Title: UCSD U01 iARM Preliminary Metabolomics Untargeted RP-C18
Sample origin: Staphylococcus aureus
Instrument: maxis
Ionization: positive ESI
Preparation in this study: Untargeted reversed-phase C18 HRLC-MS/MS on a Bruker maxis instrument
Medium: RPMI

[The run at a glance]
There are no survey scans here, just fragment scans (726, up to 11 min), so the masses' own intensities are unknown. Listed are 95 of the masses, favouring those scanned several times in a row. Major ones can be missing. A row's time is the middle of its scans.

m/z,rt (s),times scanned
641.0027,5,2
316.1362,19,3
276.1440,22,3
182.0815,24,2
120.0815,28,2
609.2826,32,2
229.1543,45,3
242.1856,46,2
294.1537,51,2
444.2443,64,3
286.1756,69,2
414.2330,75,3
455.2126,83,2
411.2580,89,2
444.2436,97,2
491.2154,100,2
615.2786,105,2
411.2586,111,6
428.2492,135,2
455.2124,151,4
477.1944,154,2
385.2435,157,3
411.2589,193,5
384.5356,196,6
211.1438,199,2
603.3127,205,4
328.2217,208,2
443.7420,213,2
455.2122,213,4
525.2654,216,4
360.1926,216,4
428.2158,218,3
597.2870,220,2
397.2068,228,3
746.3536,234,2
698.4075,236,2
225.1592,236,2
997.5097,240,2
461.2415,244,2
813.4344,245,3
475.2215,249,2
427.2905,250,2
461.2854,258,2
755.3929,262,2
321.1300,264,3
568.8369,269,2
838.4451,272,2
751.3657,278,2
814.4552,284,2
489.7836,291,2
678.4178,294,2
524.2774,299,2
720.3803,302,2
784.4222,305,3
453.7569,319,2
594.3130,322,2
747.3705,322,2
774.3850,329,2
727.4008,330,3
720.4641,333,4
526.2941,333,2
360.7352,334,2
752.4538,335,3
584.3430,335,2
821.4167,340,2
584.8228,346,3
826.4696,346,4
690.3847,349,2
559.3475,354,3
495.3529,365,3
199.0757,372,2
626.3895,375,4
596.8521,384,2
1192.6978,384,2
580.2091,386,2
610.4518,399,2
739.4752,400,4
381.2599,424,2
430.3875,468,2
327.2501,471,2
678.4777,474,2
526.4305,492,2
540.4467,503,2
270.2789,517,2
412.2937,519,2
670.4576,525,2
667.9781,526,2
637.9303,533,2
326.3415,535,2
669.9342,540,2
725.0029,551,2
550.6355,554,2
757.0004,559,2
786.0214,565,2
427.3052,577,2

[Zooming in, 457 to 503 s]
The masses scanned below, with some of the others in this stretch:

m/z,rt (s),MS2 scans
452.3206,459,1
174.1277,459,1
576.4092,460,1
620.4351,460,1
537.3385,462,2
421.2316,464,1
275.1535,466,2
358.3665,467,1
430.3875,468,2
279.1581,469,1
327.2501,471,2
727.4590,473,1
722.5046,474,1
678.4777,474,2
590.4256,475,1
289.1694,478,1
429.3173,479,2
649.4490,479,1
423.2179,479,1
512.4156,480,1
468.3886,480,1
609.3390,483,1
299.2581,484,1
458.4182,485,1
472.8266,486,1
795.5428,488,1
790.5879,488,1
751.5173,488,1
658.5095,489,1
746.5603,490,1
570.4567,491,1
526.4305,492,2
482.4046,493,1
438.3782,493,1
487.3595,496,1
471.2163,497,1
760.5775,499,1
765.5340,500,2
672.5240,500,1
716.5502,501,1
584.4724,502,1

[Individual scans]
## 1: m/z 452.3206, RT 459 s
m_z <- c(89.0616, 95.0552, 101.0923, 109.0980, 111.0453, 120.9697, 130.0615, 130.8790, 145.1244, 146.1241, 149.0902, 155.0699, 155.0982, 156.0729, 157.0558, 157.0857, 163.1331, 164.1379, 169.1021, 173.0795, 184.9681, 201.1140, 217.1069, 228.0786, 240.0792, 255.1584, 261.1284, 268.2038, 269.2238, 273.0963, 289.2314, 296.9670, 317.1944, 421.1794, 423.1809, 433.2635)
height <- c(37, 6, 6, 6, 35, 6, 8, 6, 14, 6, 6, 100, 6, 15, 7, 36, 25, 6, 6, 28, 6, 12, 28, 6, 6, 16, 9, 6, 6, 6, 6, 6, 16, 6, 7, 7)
Tentatively Bis[2-(2-butoxyethoxy)ethyl] hexandioate, CCCCOCCOCCOC(=O)CCCCC(=O)OCCOCCOCCCC or a related isomer (C22H42O8, [M+NH4]+). (p = 0.58).
Peaks: 89.0616 C4H9O2+; 111.0453 C6H7O2+; 145.1244 C8H17O2+; 155.0699 C8H11O3+; 157.0857 C8H13O3+; 163.1331 C8H19O3+; 169.1021 C13H13+; 173.0795 C8H13O4+; 201.1140 C10H17O4+; 217.1069 C10H17O5+
Possible structures for C22H42O8 [M+NH4]+ (probability): Bis[2-(2-butoxyethoxy)ethyl] hexandioate, CCCCOCCOCCOC(=O)CCCCC(=O)OCCOCCOCCCC (0.19); CCCCCCCCCCCC(=O)OCC(O)C1OCC(OCCO)C1OCCO (0.09); none of these (0.72)

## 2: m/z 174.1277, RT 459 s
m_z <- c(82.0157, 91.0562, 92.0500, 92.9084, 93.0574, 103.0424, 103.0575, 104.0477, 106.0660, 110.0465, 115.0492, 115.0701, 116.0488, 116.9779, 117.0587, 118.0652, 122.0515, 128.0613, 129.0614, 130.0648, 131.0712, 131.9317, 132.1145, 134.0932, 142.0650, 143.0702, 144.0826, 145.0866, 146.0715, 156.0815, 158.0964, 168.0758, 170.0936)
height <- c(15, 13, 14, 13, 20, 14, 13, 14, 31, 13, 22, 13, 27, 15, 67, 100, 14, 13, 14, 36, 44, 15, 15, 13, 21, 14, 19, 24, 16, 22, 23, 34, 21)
Ion C12H16N+, likely [M+H]+ of C12H15N; structure open.

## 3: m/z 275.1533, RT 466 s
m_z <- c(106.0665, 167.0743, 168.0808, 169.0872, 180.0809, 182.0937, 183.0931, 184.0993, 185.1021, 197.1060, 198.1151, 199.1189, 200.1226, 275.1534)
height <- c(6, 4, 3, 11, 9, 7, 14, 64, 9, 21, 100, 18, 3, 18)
Ion C19H19N2+, likely [M+H]+ of C19H18N2; structure open. (p = 0.95). Likely class: Benzene and substituted derivatives.
Peaks: 106.0665 C7H8N+ (loss of C12H11N); 180.0809 C13H10N+ (loss of C6H9N); 183.0931 C12H11N2+ (loss of C7H8); 197.1060 C13H13N2+ (loss of C6H6); 275.1534 C19H19N2+ (precursor)
Possible structures for C19H18N2 [M+H]+ (probability): PTPD, Cc1ccccc1Nc1ccc(Nc2ccccc2)cc1 (0.21); 4-N-(3-methylphenyl)-1-N-phenylbenzene-1,4-diamine, Cc1cccc(Nc2ccc(Nc3ccccc3)cc2)c1 (0.12); 4-N-(4-methylphenyl)-1-N-phenylbenzene-1,4-diamine, Cc1ccc(Nc2ccc(Nc3ccccc3)cc2)cc1 (0.10); none of these (0.57)

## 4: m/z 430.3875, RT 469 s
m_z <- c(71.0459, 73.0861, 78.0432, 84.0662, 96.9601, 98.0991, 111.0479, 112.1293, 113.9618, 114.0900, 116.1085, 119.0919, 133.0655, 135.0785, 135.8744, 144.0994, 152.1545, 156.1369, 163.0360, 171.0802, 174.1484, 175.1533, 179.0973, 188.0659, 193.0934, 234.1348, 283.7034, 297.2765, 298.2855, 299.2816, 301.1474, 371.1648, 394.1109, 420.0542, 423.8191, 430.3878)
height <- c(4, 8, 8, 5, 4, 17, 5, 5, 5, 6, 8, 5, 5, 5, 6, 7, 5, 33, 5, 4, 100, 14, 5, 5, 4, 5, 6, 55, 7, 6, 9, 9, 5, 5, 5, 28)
Tentatively bis(2-hydroxyethyl)-methyl-(2-octadecanoyloxyethyl)azanium, CCCCCCCCCCCCCCCCCC(=O)OCC[N+](C)(CCO)CCO or a related isomer (C25H52NO4, [M]+). This scan alone may not settle the call. (p = 0.51).
Peaks: 114.0900 C6H12NO+; 116.1085 C6H14NO+; 133.0655 C9H9O+; 174.1484 C9H20NO2+; 297.2765 C19H37O2+ (loss of C6H15NO2); 430.3878 C25H52NO4+ (precursor)

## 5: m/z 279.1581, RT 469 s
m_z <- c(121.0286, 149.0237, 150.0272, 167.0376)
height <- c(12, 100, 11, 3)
Ion C16H23O4+, likely [M+H]+ of C16H22O4; structure open. (p = 0.91). Likely class: Benzene and substituted derivatives. This scan alone may not settle the call.
Peaks: 121.0286 C7H5O2+ (loss of C9H18O2); 149.0237 C8H5O3+ (loss of C8H18O)
Possible structures for C16H22O4 [M+H]+ (probability): Diisobutyl phthalate, CC(C)COC(=O)c1ccccc1C(=O)OCC(C)C (0.10); Octyl hydrogen phthalate, CCCCCCCCOC(=O)c1ccccc1C(=O)O (0.08); Dibutyl phthalate, CCCCOC(=O)c1ccccc1C(=O)OCCCC (0.03); none of these (0.79)

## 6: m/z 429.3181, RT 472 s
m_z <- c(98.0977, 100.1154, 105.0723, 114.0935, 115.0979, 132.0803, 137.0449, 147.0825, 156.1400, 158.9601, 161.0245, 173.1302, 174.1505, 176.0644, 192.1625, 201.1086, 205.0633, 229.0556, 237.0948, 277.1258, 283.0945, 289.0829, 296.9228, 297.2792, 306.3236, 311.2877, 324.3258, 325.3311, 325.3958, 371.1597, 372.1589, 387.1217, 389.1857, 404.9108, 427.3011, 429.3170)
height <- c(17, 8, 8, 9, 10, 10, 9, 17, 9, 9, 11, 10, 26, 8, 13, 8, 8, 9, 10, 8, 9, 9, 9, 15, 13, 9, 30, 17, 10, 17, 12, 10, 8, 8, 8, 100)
Losses from the precursor: C5H8O4 to 297.2792. Small ions: 114.0935 C6H12NO+, 98.0977 C6H12N+.

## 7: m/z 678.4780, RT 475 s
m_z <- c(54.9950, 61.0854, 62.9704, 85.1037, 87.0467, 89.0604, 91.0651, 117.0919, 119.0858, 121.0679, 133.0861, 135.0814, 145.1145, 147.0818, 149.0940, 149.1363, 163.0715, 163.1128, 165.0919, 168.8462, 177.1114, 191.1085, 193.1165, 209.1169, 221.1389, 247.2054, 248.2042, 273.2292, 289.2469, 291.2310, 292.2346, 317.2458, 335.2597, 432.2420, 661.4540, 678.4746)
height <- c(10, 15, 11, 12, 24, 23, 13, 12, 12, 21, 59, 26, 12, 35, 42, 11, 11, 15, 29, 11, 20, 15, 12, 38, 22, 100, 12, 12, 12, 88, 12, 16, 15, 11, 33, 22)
Ion C35H68NO11+, likely [M+NH4]+ of C35H64O11; structure open. (p = 0.74).
Peaks: 89.0604 C4H9O2+; 117.0919 C6H13O2+; 119.0858 C9H11+; 133.0861 C6H13O3+; 135.0814 C9H11O+; 147.0818 C10H11O+; 163.1128 C11H15O+; 165.0919 C10H13O2+; 177.1114 C8H17O4+; 191.1085 C12H15O2+; 209.1169 C12H17O3+; 221.1389 C10H21O5+; 247.2054 C17H27O+; 248.2042 C16H26NO+; 291.2310 C19H31O2+; 317.2458 C21H33O2+; 335.2597 C21H35O3+; 432.2420 C17H38NO11+; 661.4540 C35H65O11+ (loss of NH3); 678.4746 C35H68NO11+ (precursor)
Possible structures for C35H64O11 [M+NH4]+ (probability): CCCCCCCCCc1ccc(OCCOCCOCCOCCOCCOCCOCCOCCOCCOCCO)cc1 (0.27); CCCCCCC(C)(C)c1ccc(OCCOCCOCCOCCOCCOCCOCCOCCOCCOCCO)cc1 (0.16); CC(C)CC(C)CC(C)c1ccc(OCCOCCOCCOCCOCCOCCOCCOCCOCCOCCO)cc1 (0.04); none of these (0.53)

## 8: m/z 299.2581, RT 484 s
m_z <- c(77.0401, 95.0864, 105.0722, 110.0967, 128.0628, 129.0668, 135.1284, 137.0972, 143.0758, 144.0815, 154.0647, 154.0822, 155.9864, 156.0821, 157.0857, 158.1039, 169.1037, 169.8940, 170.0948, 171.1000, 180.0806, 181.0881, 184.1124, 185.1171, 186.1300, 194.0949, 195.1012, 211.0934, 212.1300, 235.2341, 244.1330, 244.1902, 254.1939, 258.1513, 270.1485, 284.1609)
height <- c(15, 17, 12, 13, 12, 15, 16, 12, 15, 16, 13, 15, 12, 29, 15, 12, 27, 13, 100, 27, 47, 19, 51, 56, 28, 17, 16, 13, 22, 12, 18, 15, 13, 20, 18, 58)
Tentative composition C18H35O3+. Much of the strong signal is not assigned to this ion.

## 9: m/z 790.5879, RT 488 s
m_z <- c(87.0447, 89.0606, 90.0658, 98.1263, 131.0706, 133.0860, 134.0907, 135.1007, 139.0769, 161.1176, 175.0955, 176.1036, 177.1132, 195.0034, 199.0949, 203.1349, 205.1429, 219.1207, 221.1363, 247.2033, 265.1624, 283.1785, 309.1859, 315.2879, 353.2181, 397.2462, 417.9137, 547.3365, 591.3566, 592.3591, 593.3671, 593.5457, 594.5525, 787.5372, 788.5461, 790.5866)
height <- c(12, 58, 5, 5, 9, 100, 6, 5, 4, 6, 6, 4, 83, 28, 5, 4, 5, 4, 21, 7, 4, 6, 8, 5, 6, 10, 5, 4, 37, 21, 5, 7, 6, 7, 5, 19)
Small ions: 89.0606 C4H9O2+, 87.0447 C4H7O2+.

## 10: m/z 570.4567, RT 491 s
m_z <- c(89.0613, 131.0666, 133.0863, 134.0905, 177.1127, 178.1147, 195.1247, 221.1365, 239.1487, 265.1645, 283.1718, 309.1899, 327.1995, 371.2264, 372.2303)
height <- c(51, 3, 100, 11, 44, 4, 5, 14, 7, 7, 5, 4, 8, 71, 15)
Ion C29H64NO9+, likely [M+NH4]+ of C29H60O9; structure open. (p = 0.93). Likely class: Organooxygen compounds.
Peaks: 89.0613 C4H9O2+; 133.0863 C6H13O3+; 177.1127 C8H17O4+; 195.1247 C8H19O5+; 239.1487 C10H23O6+; 265.1645 C12H25O6+; 309.1899 C14H29O7+; 327.1995 C14H31O8+; 371.2264 C16H35O9+ (loss of C13H29N)
Possible structures for C29H60O9 [M+NH4]+ (probability): CCCCCCCCCCCC(C)OCCOCCOCCOCCOCCOCCOCCOCCO (0.26); CCCCCCCCCCCCCOCCOCCOCCOCCOCCOCCOCCOCCO (0.14); CCCCCCCCCCC(CC)OCCOCCOCCOCCOCCOCCOCCOCCO (in silico) (0.04); CCCCCCC(CCCCCC)OCCOCCOCCOCCOCCOCCOCCOCCO (in silico) (0.03); none of these (0.53)

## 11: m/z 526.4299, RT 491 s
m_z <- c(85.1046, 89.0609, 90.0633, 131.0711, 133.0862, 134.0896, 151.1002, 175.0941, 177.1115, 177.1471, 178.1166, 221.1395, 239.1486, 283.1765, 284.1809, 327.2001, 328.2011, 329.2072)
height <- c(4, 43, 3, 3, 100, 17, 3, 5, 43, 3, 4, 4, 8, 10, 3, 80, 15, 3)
Ion C27H60NO8+, likely [M+NH4]+ of C27H56O8; structure open. (p = 0.95). Likely class: Organooxygen compounds.
Peaks: 239.1486 C10H23O6+; 283.1765 C12H27O7+; 327.2001 C14H31O8+ (loss of C13H29N)
Possible structures for C27H56O8 [M+NH4]+ (probability): CCCCCCCCCCCCCOCCOCCOCCOCCOCCOCCOCCO (0.19); CCCCCCCCCCCC(C)OCCOCCOCCOCCOCCOCCOCCO (in silico) (0.10); none of these (0.71)

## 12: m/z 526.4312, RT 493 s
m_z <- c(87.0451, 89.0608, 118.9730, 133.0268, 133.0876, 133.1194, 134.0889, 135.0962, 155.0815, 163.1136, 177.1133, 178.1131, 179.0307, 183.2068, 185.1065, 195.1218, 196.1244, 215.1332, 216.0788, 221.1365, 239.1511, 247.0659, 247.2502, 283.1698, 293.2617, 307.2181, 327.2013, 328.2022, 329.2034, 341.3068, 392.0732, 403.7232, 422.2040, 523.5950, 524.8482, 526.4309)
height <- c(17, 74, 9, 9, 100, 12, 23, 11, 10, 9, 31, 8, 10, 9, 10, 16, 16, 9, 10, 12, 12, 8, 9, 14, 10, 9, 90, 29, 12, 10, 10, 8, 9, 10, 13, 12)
Ion C27H60NO8+, likely [M+NH4]+ of C27H56O8; structure open. (p = 0.92). Likely class: Organooxygen compounds. This scan alone may not settle the call.
Peaks: 87.0451 C4H7O2+; 163.1136 C11H15O+; 195.1218 C8H19O5+; 239.1511 C10H23O6+; 327.2013 C14H31O8+ (loss of C13H29N); 526.4309 C27H60NO8+ (precursor)
Possible structures for C27H56O8 [M+NH4]+ (probability): CCCCCCCCCCCCCOCCOCCOCCOCCOCCOCCOCCO (0.17); CCCCCCCCCCCC(C)OCCOCCOCCOCCOCCOCCOCCO (in silico) (0.09); none of these (0.74)

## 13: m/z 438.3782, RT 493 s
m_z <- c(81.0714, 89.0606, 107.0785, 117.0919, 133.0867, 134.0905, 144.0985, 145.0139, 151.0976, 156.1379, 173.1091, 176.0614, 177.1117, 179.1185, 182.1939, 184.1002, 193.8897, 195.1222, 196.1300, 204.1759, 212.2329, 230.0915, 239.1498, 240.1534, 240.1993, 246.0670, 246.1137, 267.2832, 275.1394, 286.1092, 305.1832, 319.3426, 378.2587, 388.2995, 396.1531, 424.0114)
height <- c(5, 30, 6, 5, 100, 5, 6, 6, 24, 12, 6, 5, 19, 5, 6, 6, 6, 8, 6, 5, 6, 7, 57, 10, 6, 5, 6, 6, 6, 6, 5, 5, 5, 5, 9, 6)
Tentative composition C23H52NO6+. (p = 0.58).
Peaks: 81.0714 C6H9+; 117.0919 C6H13O2+; 151.0976 C6H15O4+; 156.1379 C9H18NO+; 195.1222 C8H19O5+; 204.1759 C14H22N+; 239.1498 C10H23O6+ (loss of C13H29N); 240.1993 C14H26NO2+

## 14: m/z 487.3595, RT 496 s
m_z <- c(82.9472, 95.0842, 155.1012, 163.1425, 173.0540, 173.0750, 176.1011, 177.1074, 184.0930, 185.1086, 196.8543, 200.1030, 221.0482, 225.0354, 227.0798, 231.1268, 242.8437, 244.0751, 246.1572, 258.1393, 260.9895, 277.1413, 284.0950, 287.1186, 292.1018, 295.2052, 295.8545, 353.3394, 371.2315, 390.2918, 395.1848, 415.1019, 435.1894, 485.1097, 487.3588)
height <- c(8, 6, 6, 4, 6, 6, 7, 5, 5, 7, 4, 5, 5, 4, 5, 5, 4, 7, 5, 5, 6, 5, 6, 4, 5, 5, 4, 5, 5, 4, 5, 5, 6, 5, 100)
Tentative composition C25H52NaO7+. This ion alone may not settle the call.

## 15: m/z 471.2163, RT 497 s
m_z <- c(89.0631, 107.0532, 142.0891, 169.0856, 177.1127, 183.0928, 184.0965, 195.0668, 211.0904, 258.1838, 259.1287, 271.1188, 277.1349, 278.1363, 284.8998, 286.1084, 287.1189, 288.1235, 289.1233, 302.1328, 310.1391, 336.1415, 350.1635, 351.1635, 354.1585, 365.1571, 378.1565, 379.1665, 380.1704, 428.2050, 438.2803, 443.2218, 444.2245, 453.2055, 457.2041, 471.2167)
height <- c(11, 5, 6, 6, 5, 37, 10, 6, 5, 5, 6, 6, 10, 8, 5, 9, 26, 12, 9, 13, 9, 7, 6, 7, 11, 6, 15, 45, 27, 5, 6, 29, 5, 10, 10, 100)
Formula candidates: C22H35N2O7S+, score 0.08. Losses from the precursor: H2O to 453.2055, CO to 443.2218.

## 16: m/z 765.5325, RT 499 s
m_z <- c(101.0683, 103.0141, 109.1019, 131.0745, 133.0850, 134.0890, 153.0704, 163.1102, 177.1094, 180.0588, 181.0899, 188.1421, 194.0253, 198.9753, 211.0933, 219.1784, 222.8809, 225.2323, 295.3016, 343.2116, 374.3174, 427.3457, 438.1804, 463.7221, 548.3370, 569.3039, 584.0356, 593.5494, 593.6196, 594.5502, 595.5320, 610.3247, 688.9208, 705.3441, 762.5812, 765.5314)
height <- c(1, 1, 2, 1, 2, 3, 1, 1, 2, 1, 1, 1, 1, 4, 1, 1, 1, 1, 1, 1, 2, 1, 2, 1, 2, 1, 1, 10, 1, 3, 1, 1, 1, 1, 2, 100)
Tentative composition C38H78NaO13+. This ion alone may not settle the call.

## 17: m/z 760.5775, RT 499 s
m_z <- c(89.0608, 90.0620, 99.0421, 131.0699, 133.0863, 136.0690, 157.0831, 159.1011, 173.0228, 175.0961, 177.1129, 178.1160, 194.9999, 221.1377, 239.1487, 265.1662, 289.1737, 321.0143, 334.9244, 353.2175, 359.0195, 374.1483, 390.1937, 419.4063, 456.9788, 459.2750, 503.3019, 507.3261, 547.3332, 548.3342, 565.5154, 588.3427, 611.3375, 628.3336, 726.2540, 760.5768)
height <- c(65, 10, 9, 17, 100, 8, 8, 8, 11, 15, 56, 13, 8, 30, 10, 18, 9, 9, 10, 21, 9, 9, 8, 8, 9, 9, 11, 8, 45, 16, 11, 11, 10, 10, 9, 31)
Tentative composition C38H82NO13+. (p = 0.53).
Peaks: 89.0608 C4H9O2+; 131.0699 C6H11O3+; 133.0863 C6H13O3+; 159.1011 C8H15O3+; 175.0961 C8H15O4+; 177.1129 C8H17O4+; 221.1377 C10H21O5+; 239.1487 C10H23O6+; 265.1662 C12H25O6+; 353.2175 C16H33O8+; 547.3332 C24H51O13+; 565.5154 C36H69O4+; 760.5768 C38H82NO13+ (precursor)
Possible structures for C38H78O13 [M+NH4]+ (probability): CCCCCCCCCCCCCCOCCOCCOCCOCCOCCOCCOCCOCCOCCOCCOCCOCCO (0.19); none of these (0.81)

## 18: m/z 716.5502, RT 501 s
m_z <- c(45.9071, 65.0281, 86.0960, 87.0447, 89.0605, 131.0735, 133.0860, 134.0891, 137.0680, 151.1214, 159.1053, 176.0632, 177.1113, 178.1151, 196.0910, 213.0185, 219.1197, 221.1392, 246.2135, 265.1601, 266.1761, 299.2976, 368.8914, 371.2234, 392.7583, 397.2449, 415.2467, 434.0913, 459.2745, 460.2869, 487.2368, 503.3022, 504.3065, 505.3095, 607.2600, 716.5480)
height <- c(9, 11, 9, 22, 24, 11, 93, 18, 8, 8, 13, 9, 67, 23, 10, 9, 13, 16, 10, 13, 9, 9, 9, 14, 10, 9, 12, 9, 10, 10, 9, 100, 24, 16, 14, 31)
Tentative composition C36H78NO12+. This scan alone may not settle the call. (p = 0.73).
Peaks: 87.0447 C4H7O2+; 89.0605 C4H9O2+; 133.0860 C6H13O3+; 177.1113 C8H17O4+; 219.1197 C17H15+; 221.1392 C10H21O5+; 265.1601 C19H21O+; 266.1761 C15H24NO3+; 299.2976 C19H39O2+; 371.2234 C23H31O4+; 503.3022 C22H47O12+; 716.5480 C36H78NO12+ (precursor)
Possible structures for C36H74O12 [M+NH4]+ (probability): CCCCCCCCCCCCCCOCCOCCOCCOCCOCCOCCOCCOCCOCCOCCOCCO (0.13); none of these (0.87)

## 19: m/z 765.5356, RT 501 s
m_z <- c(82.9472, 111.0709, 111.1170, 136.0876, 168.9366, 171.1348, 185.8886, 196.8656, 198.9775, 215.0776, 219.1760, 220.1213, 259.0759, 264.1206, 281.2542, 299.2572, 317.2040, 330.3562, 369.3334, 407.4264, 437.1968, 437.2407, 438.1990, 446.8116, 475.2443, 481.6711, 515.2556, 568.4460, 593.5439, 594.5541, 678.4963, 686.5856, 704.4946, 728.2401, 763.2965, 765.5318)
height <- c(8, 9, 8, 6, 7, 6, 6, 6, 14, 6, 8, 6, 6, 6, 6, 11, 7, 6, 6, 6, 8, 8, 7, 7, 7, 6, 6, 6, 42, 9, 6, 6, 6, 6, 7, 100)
Tentative composition C38H78NaO13+. This ion alone may not settle the call.

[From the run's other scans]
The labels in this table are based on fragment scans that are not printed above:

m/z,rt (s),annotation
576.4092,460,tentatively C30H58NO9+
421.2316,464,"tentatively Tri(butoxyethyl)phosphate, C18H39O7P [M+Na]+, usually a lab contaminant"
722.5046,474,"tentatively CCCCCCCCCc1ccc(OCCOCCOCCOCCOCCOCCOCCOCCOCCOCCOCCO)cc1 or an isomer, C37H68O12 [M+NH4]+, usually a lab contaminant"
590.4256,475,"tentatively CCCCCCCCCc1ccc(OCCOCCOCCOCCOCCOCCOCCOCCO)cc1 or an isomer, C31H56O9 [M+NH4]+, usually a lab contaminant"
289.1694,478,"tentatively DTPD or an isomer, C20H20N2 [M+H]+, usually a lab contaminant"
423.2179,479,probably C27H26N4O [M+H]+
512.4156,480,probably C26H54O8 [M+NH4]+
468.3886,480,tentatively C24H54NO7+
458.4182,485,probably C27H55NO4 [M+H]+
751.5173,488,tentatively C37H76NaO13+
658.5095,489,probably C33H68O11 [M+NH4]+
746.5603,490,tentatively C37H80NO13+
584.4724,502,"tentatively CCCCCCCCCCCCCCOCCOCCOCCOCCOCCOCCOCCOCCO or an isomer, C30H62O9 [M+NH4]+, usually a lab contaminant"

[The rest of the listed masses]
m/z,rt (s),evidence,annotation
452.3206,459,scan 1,"tentatively Bis[2-(2-butoxyethoxy)ethyl] hexandioate or an isomer, C22H42O8 [M+NH4]+, usually a lab contaminant"
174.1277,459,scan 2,probably C12H15N [M+H]+
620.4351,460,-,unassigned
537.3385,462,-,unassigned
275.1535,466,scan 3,probably C19H18N2 [M+H]+
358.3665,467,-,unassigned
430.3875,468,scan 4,"tentatively bis(2-hydroxyethyl)-methyl-(2-octadecanoyloxyethyl)azanium or an isomer, C25H52NO4 [M]+, usually a lab contaminant"
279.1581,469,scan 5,probably C16H22O4 [M+H]+
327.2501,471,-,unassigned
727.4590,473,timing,"probably [M+Na]+ of the molecule that gives 722.5046 (C37H68O12), usually a lab contaminant"
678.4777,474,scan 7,"probably C35H64O11 [M+NH4]+, in a PEG-type series, so probably a contaminant"
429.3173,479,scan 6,unassigned
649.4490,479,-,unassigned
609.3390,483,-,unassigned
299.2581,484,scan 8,tentatively C18H35O3+ (the spectrum may be mixed)
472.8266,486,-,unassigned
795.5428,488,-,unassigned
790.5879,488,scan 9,unassigned
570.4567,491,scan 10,probably C29H60O9 [M+NH4]+
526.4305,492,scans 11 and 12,probably C27H56O8 [M+NH4]+
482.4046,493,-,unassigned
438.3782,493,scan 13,tentatively C23H52NO6+
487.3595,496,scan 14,tentatively C25H52NaO7+
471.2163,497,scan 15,unassigned
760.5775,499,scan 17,"tentatively C38H82NO13+, in a PEG-type series, so probably a contaminant"
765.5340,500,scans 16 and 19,tentatively C38H78NaO13+
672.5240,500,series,"probably an ethoxylated polymer, one of a series 44.026 Da apart in neutral mass"
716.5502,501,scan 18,"tentatively C36H78NO12+, in a PEG-type series, so probably a contaminant"

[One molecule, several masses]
- At 474 s, 2 masses probably come from one molecule, tentatively CCCCCCCCCc1ccc(OCCOCCOCCOCCOCCOCCOCCOCCOCCOCCOCCO)cc1 or an isomer (C37H68O12), usually a lab contaminant: 722.5046 [M+NH4]+ and 727.4590 [M+Na]+.